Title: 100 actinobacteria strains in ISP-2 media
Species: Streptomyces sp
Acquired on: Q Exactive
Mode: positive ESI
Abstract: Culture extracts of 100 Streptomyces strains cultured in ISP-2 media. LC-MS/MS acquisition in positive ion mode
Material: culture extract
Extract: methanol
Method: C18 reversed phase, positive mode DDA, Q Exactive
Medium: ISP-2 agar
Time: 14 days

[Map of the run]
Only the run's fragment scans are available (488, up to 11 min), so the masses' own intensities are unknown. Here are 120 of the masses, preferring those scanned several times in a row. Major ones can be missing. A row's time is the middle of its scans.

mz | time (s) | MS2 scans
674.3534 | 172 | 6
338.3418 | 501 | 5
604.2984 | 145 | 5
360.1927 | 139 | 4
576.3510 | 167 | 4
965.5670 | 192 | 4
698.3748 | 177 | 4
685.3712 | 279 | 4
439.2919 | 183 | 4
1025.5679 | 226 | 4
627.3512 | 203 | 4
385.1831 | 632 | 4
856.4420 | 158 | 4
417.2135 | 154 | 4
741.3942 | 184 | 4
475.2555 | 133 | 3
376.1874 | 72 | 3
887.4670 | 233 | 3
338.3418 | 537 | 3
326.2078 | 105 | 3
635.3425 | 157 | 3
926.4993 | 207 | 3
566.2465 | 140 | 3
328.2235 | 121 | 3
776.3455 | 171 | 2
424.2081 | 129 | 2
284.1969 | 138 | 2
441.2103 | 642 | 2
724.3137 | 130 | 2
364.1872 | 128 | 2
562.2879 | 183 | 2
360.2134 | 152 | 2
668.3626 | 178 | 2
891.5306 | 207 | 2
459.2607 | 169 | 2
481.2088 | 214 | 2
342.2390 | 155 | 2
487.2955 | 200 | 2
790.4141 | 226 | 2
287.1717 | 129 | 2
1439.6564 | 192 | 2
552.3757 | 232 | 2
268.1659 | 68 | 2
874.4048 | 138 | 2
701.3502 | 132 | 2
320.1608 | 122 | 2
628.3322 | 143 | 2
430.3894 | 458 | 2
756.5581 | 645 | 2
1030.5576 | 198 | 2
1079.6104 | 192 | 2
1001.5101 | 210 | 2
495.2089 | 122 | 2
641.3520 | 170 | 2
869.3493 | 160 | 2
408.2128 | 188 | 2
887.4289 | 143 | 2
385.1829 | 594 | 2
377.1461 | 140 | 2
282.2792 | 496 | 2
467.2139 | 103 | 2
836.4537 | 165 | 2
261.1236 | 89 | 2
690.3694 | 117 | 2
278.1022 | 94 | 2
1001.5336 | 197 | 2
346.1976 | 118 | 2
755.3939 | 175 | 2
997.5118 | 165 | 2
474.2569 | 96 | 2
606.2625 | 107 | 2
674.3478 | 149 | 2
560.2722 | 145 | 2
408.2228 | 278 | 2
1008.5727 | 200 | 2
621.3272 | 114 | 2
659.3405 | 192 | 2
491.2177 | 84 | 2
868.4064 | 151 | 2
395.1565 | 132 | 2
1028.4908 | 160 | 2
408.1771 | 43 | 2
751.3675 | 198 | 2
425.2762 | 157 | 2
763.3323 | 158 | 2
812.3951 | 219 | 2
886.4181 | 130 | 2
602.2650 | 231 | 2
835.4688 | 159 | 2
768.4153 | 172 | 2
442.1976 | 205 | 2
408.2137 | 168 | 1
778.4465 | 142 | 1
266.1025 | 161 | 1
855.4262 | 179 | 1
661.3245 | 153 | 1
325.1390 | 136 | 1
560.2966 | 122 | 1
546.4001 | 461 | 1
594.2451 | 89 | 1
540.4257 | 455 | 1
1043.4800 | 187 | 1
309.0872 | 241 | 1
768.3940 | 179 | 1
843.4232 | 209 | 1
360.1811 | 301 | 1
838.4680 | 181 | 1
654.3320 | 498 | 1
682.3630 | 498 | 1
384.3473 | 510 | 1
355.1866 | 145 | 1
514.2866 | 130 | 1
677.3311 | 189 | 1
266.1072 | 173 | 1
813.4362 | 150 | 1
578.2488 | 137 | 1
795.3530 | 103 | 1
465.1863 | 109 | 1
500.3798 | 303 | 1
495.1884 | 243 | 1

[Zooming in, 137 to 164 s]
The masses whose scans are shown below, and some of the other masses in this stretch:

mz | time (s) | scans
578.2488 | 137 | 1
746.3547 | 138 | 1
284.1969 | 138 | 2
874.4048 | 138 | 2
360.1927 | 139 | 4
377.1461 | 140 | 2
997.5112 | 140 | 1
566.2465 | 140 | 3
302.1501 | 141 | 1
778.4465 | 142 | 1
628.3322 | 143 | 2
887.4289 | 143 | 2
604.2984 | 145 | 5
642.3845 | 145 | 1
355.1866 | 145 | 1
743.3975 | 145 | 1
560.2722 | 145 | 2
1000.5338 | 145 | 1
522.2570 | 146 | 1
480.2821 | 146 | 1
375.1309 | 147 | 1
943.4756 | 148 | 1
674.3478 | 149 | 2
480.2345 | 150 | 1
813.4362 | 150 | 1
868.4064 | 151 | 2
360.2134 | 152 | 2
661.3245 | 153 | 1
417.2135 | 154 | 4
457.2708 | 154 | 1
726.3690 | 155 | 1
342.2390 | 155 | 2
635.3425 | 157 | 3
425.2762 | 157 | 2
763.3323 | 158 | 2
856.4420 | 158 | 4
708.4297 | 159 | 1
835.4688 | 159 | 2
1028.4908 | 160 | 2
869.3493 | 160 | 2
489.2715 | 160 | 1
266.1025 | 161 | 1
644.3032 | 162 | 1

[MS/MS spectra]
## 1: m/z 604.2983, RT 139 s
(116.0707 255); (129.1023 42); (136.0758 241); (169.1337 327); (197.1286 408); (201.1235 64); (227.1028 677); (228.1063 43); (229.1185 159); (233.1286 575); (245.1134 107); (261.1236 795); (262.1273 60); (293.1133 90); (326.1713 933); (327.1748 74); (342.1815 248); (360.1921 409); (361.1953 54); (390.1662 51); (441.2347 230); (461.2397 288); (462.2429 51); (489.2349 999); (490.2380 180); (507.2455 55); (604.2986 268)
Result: [M+H]+ of C29H41N5O9; probably beta-casochemotide-1, CC(C)C(NC(=O)C1CCCN1C(=O)C(N)Cc1ccc(O)cc1)C(=O)NC(CCC(=O)O)C(=O)N1CCCC1C(=O)O or a near isomer. Class: Polypeptides.
Annotated peaks:
  116.0707: C5H10NO2+
  136.0758: C8H10NO+
  169.1337: C9H17N2O+
  197.1286: C10H17N2O2+
  201.1235: C9H17N2O3+
  227.1028: C10H15N2O4+
  229.1185: C10H17N2O4+
  233.1286: C13H17N2O2+
  245.1134: C10H17N2O5+
  261.1236: C14H17N2O3+
  293.1133: C14H17N2O5+
  326.1713: C15H24N3O5+
  342.1815: C19H24N3O3+
  360.1921: C19H26N3O4+
  390.1662: C19H24N3O6+
  441.2347: C20H33N4O7+
  461.2397: C23H33N4O6+
  489.2349: C24H33N4O7+
  507.2455: C24H35N4O8+ (loss of C5H7NO)
  604.2986: precursor

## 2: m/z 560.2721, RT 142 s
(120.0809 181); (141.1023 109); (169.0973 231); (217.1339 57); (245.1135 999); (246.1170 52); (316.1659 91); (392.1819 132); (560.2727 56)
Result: [M+H]+ of C27H37N5O8; probably CC(N)C(=O)N1CCCC1C(=O)NC(Cc1ccccc1)C(=O)N1CCCC1C(=O)NC(CCC(=O)O)C(=O)O or a near isomer.
Annotated peaks:
  120.0809: C8H10N+
  141.1023: C7H13N2O+
  169.0973: C8H13N2O2+
  217.1339: C13H17N2O+
  245.1135: C10H17N2O5+
  316.1659: C17H22N3O3+
  392.1819: C19H26N3O6+
  560.2727: precursor

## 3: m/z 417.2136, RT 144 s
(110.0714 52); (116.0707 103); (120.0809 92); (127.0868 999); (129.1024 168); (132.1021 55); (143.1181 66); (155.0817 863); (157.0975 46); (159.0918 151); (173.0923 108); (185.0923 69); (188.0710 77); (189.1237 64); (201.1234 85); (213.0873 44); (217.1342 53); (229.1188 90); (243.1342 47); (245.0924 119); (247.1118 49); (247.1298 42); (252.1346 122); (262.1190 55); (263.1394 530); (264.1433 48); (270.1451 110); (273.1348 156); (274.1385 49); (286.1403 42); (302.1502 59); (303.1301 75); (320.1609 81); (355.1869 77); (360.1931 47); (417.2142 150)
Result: Ion C21H29N4O5+, likely [M+H]+ of C21H28N4O5; structure open. Class: Polypeptides.
Structure candidates for C21H28N4O5 [M+H]+, most likely first:
  NCC(=O)N1CCCC1C(=O)NC(Cc1ccccc1)C(=O)N1CCCC1C(=O)O (in silico) 10%
  other 90%
Annotated peaks:
  110.0714: C5H8N3+
  116.0707: C5H10NO2+
  120.0809: C8H10N+
  127.0868: C6H11N2O+
  132.1021: C6H14NO2+
  143.1181: C7H15N2O+
  155.0817: C7H11N2O2+
  157.0975: C7H13N2O2+
  159.0918: C10H11N2+
  173.0923: C7H13N2O3+
  185.0923: C8H13N2O3+
  188.0710: C11H10NO2+
  189.1237: C8H17N2O3+
  201.1234: C9H17N2O3+
  213.0873: C9H13N2O4+
  217.1342: C13H17N2O+
  229.1188: C10H17N2O4+
  243.1342: C11H19N2O4+
  245.0924: C13H13N2O3+
  247.1118: C18H15O+
  247.1298: C10H19N2O5+
  252.1346: C12H18N3O3+
  262.1190: C13H16N3O3+
  263.1394: C14H19N2O3+
  270.1451: C12H20N3O4+
  273.1348: C14H17N4O2+
  286.1403: C12H20N3O5+
  302.1502: C16H20N3O3+
  320.1609: C16H22N3O4+ (loss of C5H7NO)
  417.2142: precursor

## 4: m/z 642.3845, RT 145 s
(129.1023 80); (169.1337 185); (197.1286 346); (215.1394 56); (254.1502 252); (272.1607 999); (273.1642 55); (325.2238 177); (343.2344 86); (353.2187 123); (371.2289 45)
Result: Fragments with one fitting formula: 169.1337 C9H17N2O+. No confident formula. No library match.

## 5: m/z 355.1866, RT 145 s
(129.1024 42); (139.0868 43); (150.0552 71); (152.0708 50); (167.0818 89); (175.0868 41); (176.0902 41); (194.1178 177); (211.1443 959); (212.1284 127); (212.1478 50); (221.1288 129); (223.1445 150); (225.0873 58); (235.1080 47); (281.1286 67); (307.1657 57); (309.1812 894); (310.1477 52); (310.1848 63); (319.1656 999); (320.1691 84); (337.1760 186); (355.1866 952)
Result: Ion C17H27N2O6+, likely [M+H]+ of C17H26N2O6; structure open.
Structure candidates for C17H26N2O6 [M+H]+, most likely first:
  CC(C)CC1C(=O)N2CCCC2C2(O)OC(C(=O)O)(C(C)C)C(=O)N12 43%
  CC(C)(CO)C(O)C(=O)NCCC(=O)NCCc1ccc(O)c(O)c1 3%
  other 54%
Annotated peaks:
  139.0868: C7H11N2O+
  150.0552: C8H8NO2+
  152.0708: C8H10NO2+
  167.0818: C8H11N2O2+
  175.0868: C10H11N2O+
  194.1178: C11H16NO2+
  211.1443: C11H19N2O2+
  212.1284: C11H18NO3+
  221.1288: C12H17N2O2+
  223.1445: C12H19N2O2+
  225.0873: C10H13N2O4+
  235.1080: C12H15N2O3+
  307.1657: C16H23N2O4+ (loss of CH4O2)
  309.1812: C16H25N2O4+ (loss of CH2O2)
  319.1656: C17H23N2O4+ (loss of 2 H2O)
  337.1760: C17H25N2O5+ (loss of H2O)
  355.1866: precursor

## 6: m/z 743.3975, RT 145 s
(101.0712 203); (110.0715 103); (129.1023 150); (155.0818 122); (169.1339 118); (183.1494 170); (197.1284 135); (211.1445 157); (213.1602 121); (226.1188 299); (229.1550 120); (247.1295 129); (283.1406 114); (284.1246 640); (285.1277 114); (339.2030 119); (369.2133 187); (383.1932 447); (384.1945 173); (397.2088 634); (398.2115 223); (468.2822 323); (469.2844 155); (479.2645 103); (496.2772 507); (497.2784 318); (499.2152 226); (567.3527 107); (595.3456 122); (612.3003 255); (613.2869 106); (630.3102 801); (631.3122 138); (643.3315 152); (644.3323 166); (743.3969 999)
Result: Fragments with one fitting formula: 169.1339 C9H17N2O+, 101.0712 C4H9N2O+. Tentative formulas, best first: C36H59N2O14+ 0.15. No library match.

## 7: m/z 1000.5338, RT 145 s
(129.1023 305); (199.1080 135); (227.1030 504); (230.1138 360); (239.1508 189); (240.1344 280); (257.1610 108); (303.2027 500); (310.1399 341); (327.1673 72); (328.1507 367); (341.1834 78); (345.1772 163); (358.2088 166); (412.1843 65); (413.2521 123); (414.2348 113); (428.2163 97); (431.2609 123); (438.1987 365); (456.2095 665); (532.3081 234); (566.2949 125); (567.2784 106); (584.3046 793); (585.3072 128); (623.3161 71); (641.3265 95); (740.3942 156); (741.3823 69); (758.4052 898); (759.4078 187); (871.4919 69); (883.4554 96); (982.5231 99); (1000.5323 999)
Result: Neutral losses: H2O to 982.5231. No confident formula. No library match.

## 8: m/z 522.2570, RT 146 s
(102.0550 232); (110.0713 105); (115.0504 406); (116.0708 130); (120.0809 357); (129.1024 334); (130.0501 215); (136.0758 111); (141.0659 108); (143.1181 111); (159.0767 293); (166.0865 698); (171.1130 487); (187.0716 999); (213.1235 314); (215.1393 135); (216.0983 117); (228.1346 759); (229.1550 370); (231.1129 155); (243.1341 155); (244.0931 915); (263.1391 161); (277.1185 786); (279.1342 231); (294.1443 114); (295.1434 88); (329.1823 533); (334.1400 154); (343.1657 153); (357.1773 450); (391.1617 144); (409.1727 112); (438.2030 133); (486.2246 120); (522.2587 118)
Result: Fragments with one fitting formula: 159.0767 C6H11N2O3+, 143.1181 C7H15N2O+, 141.0659 C6H9N2O2+, 136.0758 C8H10NO+, 130.0501 C5H8NO3+, 120.0809 C8H10N+, 116.0708 C5H10NO2+, 115.0504 C4H7N2O2+, 102.0550 C4H8NO2+. Commonly read as 120.0809 (phenylalanine immonium), though other structures fit. No confident formula. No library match.

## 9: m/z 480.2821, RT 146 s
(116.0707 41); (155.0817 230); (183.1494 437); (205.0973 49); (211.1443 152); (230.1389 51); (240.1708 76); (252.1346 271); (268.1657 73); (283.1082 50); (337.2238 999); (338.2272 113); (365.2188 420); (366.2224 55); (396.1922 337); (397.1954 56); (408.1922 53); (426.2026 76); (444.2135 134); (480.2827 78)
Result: Tentatively CCC(C)C(NC(=O)C1CCCN1C(=O)CNC(=O)C1CCCN1)C(=O)N1CCCC1C(=O)O or a related isomer (C23H37N5O6, [M+H]+). Class: Polypeptides.
Structure candidates for C23H37N5O6 [M+H]+, most likely first:
  CCC(C)C(NC(=O)C1CCCN1C(=O)CNC(=O)C1CCCN1)C(=O)N1CCCC1C(=O)O 41%
  CC(C)CC(NC(=O)C1CCCN1C(=O)CNC(=O)C1CCCN1)C(=O)N1CCCC1C(=O)O (in silico) 4%
  other 55%
Annotated peaks:
  116.0707: C5H10NO2+
  155.0817: C7H11N2O2+
  183.1494: C10H19N2O+
  205.0973: C11H13N2O2+
  211.1443: C11H19N2O2+
  240.1708: C12H22N3O2+
  252.1346: C12H18N3O3+
  268.1657: C13H22N3O3+
  337.2238: C17H29N4O3+
  365.2188: C18H29N4O4+
  480.2827: precursor

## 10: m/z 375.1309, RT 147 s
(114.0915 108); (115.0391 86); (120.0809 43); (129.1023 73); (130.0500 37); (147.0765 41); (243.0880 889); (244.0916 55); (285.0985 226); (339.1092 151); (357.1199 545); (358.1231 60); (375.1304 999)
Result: Ion formula probably C17H19N4O6+. Class: Pteridines and derivatives.
Structure candidates for C17H18N4O6 [M+H]+, most likely first:
  Vitamin B2 aldehyde, Cc1cc2nc3c(=O)[nH]c(=O)nc-3n(CC(O)C(O)C(O)C=O)c2cc1C 33%
  Cc1cc2nc3c(=O)[nH]c(=O)nc-3n(CC3OC(O)C(O)C3O)c2cc1C 13%
  other 54%
Annotated peaks:
  114.0915: C6H12NO+
  115.0391: C5H7O3+
  120.0809: C8H10N+
  130.0500: C5H8NO3+
  147.0765: C5H11N2O3+
  243.0880: C12H11N4O2+
  285.0985: C14H13N4O3+ (loss of C3H6O3)
  339.1092: C17H15N4O4+ (loss of 2 H2O)
  357.1199: C17H17N4O5+ (loss of H2O)
  375.1304: precursor

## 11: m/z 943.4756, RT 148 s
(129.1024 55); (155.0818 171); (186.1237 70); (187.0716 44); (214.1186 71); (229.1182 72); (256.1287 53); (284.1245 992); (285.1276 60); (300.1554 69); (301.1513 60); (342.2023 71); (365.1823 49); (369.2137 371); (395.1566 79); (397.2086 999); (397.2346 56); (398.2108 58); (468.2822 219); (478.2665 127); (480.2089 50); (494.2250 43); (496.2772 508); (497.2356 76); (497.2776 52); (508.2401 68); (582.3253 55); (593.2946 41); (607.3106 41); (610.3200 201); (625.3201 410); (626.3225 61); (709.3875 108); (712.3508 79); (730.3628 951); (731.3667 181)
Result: Ion formula probably C40H67N10O16+.
Annotated peaks:
  155.0818: C7H11N2O2+
  186.1237: C8H16N3O2+
  187.0716: C7H11N2O4+
  214.1186: C9H16N3O3+
  229.1182: C10H17N2O4+
  256.1287: C11H18N3O4+

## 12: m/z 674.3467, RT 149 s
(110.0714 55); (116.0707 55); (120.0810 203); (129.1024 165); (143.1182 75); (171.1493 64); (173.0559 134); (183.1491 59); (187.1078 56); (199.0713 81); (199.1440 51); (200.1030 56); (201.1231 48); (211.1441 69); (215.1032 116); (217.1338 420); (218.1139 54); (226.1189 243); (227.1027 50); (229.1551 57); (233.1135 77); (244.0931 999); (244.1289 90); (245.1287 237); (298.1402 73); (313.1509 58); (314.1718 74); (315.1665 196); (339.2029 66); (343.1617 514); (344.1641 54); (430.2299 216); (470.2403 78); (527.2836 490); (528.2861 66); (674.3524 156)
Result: Ion formula probably C32H48N7O9+. This scan alone may not settle the call.
Structure candidates for C32H47N7O9 [M+H]+, most likely first:
  CC(C)C(NC(=O)C(CO)NC(=O)C(CCC(N)=O)NC(=O)C1CCCN1C(=O)C1CCCN1C(=O)C(N)Cc1ccccc1)C(=O)O 46%
  other 54%
Annotated peaks:
  110.0714: C5H8N3+
  116.0707: C5H10NO2+
  120.0810: C8H10N+
  143.1182: C7H15N2O+
  171.1493: C9H19N2O+
  173.0559: C6H9N2O4+
  183.1491: C10H19N2O+
  187.1078: C8H15N2O3+
  199.0713: C8H11N2O4+
  199.1440: C10H19N2O2+
  200.1030: C8H14N3O3+
  201.1231: C9H17N2O3+
  211.1441: C11H19N2O2+
  217.1338: C13H17N2O+
  226.1189: C10H16N3O3+
  227.1027: C10H15N2O4+
  229.1551: C11H21N2O3+
  244.1289: C10H18N3O4+
  245.1287: C14H17N2O2+
  343.1617: C14H23N4O6+
  430.2299: C18H32N5O7+
  674.3524: precursor

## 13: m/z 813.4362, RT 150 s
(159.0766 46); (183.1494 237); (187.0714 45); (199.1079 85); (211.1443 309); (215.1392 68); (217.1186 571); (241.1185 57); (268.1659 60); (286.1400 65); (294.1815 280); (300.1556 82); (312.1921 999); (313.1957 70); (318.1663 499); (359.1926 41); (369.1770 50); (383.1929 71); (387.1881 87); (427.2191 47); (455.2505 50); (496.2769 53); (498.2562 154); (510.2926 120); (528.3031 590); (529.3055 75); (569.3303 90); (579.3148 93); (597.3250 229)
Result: Ion C36H61N8O13+, likely [M+H]+ of C36H60N8O13; structure open.
Annotated peaks:
  159.0766: C6H11N2O3+
  183.1494: C10H19N2O+
  187.0714: C7H11N2O4+
  199.1079: C9H15N2O3+
  211.1443: C11H19N2O2+
  215.1392: C10H19N2O3+
  268.1659: C13H22N3O3+
  294.1815: C15H24N3O3+

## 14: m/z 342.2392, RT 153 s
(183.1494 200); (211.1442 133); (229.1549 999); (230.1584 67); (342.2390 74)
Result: diprotin A, CCC(C)C(N)C(=O)N1CCCC1C(=O)NC(C(=O)O)C(C)CC or a close isomer (C17H31N3O4, [M+H]+).
Structure candidates for C17H31N3O4 [M+H]+, most likely first:
  diprotin A, CCC(C)C(N)C(=O)N1CCCC1C(=O)NC(C(=O)O)C(C)CC 20%
  Leu-Pro-Ile, CCC(C)C(NC(=O)C1CCCN1C(=O)C(N)CC(C)C)C(=O)O 7%
  Ile-Pro-Leu, CCC(C)C(N)C(=O)N1CCCC1C(=O)NC(CC(C)C)C(=O)O 6%
  Leu-Pro-Leu, CC(C)CC(N)C(=O)N1CCCC1C(=O)NC(CC(C)C)C(=O)O 5%
  other 62%
Annotated peaks:
  183.1494: C10H19N2O+
  211.1442: C11H19N2O2+
  229.1549: C11H21N2O3+
  342.2390: precursor

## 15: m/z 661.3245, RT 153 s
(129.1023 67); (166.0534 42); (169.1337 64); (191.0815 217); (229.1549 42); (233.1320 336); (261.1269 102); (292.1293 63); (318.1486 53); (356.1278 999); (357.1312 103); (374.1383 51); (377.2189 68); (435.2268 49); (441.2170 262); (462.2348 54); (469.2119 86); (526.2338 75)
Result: Fragments with one fitting formula: 169.1337 C9H17N2O+. No confident formula. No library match.

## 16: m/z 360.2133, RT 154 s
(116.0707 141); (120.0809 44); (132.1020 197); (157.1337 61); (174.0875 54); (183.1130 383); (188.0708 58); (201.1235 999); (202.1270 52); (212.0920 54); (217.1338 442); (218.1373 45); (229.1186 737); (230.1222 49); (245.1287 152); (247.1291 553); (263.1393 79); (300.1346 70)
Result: Tentatively Leu-Asp-Ile, CCC(C)C(NC(=O)C(CC(=O)O)NC(=O)C(N)CC(C)C)C(=O)O or a related isomer (C16H29N3O6, [M+H]+).
Annotated peaks:
  116.0707: C5H10NO2+
  120.0809: C8H10N+
  132.1020: C6H14NO2+
  157.1337: C8H17N2O+
  174.0875: C6H12N3O3+
  183.1130: C9H15N2O2+
  188.0708: C11H10NO2+
  201.1235: C9H17N2O3+
  212.0920: C10H14NO4+
  217.1338: C13H17N2O+
  229.1186: C10H17N2O4+
  245.1287: C14H17N2O2+
  247.1291: C10H19N2O5+
  263.1393: C14H19N2O3+

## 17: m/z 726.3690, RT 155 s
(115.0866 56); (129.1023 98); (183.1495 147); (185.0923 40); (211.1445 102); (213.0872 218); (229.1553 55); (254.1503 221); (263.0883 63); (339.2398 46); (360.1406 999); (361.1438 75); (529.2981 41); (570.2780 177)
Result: Fragments with one fitting formula: 115.0866 C5H11N2O+. No confident formula. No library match.

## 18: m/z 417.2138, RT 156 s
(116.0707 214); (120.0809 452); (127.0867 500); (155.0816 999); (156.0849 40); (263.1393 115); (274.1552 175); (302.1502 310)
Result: Ion C21H29N4O5+, likely [M+H]+ of C21H28N4O5; structure open. Class: Polypeptides.
Structure candidates for C21H28N4O5 [M+H]+, most likely first:
  NCC(=O)N1CCCC1C(=O)NC(Cc1ccccc1)C(=O)N1CCCC1C(=O)O (in silico) 21%
  other 79%
Annotated peaks:
  116.0707: C5H10NO2+
  120.0809: C8H10N+
  127.0867: C6H11N2O+
  155.0816: C7H11N2O2+
  263.1393: C14H19N2O3+
  274.1552: C15H20N3O2+
  302.1502: C16H20N3O3+

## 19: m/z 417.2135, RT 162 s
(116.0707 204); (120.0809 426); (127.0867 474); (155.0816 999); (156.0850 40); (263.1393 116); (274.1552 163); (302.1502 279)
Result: Ion C21H29N4O5+, likely [M+H]+ of C21H28N4O5; structure open. Class: Polypeptides.
Structure candidates for C21H28N4O5 [M+H]+, most likely first:
  NCC(=O)N1CCCC1C(=O)NC(Cc1ccccc1)C(=O)N1CCCC1C(=O)O (in silico) 21%
  other 79%
Annotated peaks:
  116.0707: C5H10NO2+
  120.0809: C8H10N+
  127.0867: C6H11N2O+
  155.0816: C7H11N2O2+
  263.1393: C14H19N2O3+
  274.1552: C15H20N3O2+
  302.1502: C16H20N3O3+

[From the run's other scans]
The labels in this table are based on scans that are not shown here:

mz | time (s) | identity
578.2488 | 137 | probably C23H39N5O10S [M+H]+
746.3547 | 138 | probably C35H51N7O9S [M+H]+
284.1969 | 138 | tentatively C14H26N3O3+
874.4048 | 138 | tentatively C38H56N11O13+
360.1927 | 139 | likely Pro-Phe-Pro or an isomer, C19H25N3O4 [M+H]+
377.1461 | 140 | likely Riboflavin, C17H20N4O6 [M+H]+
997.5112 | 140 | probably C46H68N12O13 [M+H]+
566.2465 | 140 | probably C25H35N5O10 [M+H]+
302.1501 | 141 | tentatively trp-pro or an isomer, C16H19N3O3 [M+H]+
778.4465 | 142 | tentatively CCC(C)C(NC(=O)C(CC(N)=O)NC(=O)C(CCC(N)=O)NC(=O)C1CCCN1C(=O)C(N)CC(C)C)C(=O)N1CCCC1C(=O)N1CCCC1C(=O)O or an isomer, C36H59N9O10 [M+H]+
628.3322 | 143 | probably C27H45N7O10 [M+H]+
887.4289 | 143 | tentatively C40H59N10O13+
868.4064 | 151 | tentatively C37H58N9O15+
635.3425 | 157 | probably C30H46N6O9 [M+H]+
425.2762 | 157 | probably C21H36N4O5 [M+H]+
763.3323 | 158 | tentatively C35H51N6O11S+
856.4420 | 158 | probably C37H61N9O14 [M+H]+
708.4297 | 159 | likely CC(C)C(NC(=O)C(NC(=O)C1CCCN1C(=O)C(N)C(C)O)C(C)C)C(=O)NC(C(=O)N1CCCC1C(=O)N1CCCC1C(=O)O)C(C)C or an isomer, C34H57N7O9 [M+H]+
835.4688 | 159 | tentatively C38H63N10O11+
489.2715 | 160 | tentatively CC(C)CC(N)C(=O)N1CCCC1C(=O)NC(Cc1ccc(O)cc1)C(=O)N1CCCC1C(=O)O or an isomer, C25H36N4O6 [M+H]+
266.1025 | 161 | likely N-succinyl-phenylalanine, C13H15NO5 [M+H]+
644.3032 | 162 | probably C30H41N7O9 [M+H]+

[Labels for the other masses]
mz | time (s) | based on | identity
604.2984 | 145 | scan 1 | likely beta-casochemotide-1 or an isomer, C29H41N5O9 [M+H]+
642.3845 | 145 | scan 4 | unassigned
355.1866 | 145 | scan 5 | probably C17H26N2O6 [M+H]+
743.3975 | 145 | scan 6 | unassigned
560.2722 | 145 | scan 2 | likely CC(N)C(=O)N1CCCC1C(=O)NC(Cc1ccccc1)C(=O)N1CCCC1C(=O)NC(CCC(=O)O)C(=O)O or an isomer, C27H37N5O8 [M+H]+
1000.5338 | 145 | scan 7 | unassigned
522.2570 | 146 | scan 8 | unassigned
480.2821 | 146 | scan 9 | tentatively CCC(C)C(NC(=O)C1CCCN1C(=O)CNC(=O)C1CCCN1)C(=O)N1CCCC1C(=O)O or an isomer, C23H37N5O6 [M+H]+
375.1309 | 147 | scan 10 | tentatively C17H19N4O6+
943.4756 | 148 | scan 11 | tentatively C40H67N10O16+
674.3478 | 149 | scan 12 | tentatively C32H48N7O9+
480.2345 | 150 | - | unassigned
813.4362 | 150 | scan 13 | probably C36H60N8O13 [M+H]+
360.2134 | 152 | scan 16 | tentatively Leu-Asp-Ile or an isomer, C16H29N3O6 [M+H]+
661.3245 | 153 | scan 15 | unassigned
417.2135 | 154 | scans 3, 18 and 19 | probably C21H28N4O5 [M+H]+
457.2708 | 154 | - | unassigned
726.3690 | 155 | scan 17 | unassigned
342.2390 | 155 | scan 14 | diprotin A or an isomer, C17H31N3O4 [M+H]+
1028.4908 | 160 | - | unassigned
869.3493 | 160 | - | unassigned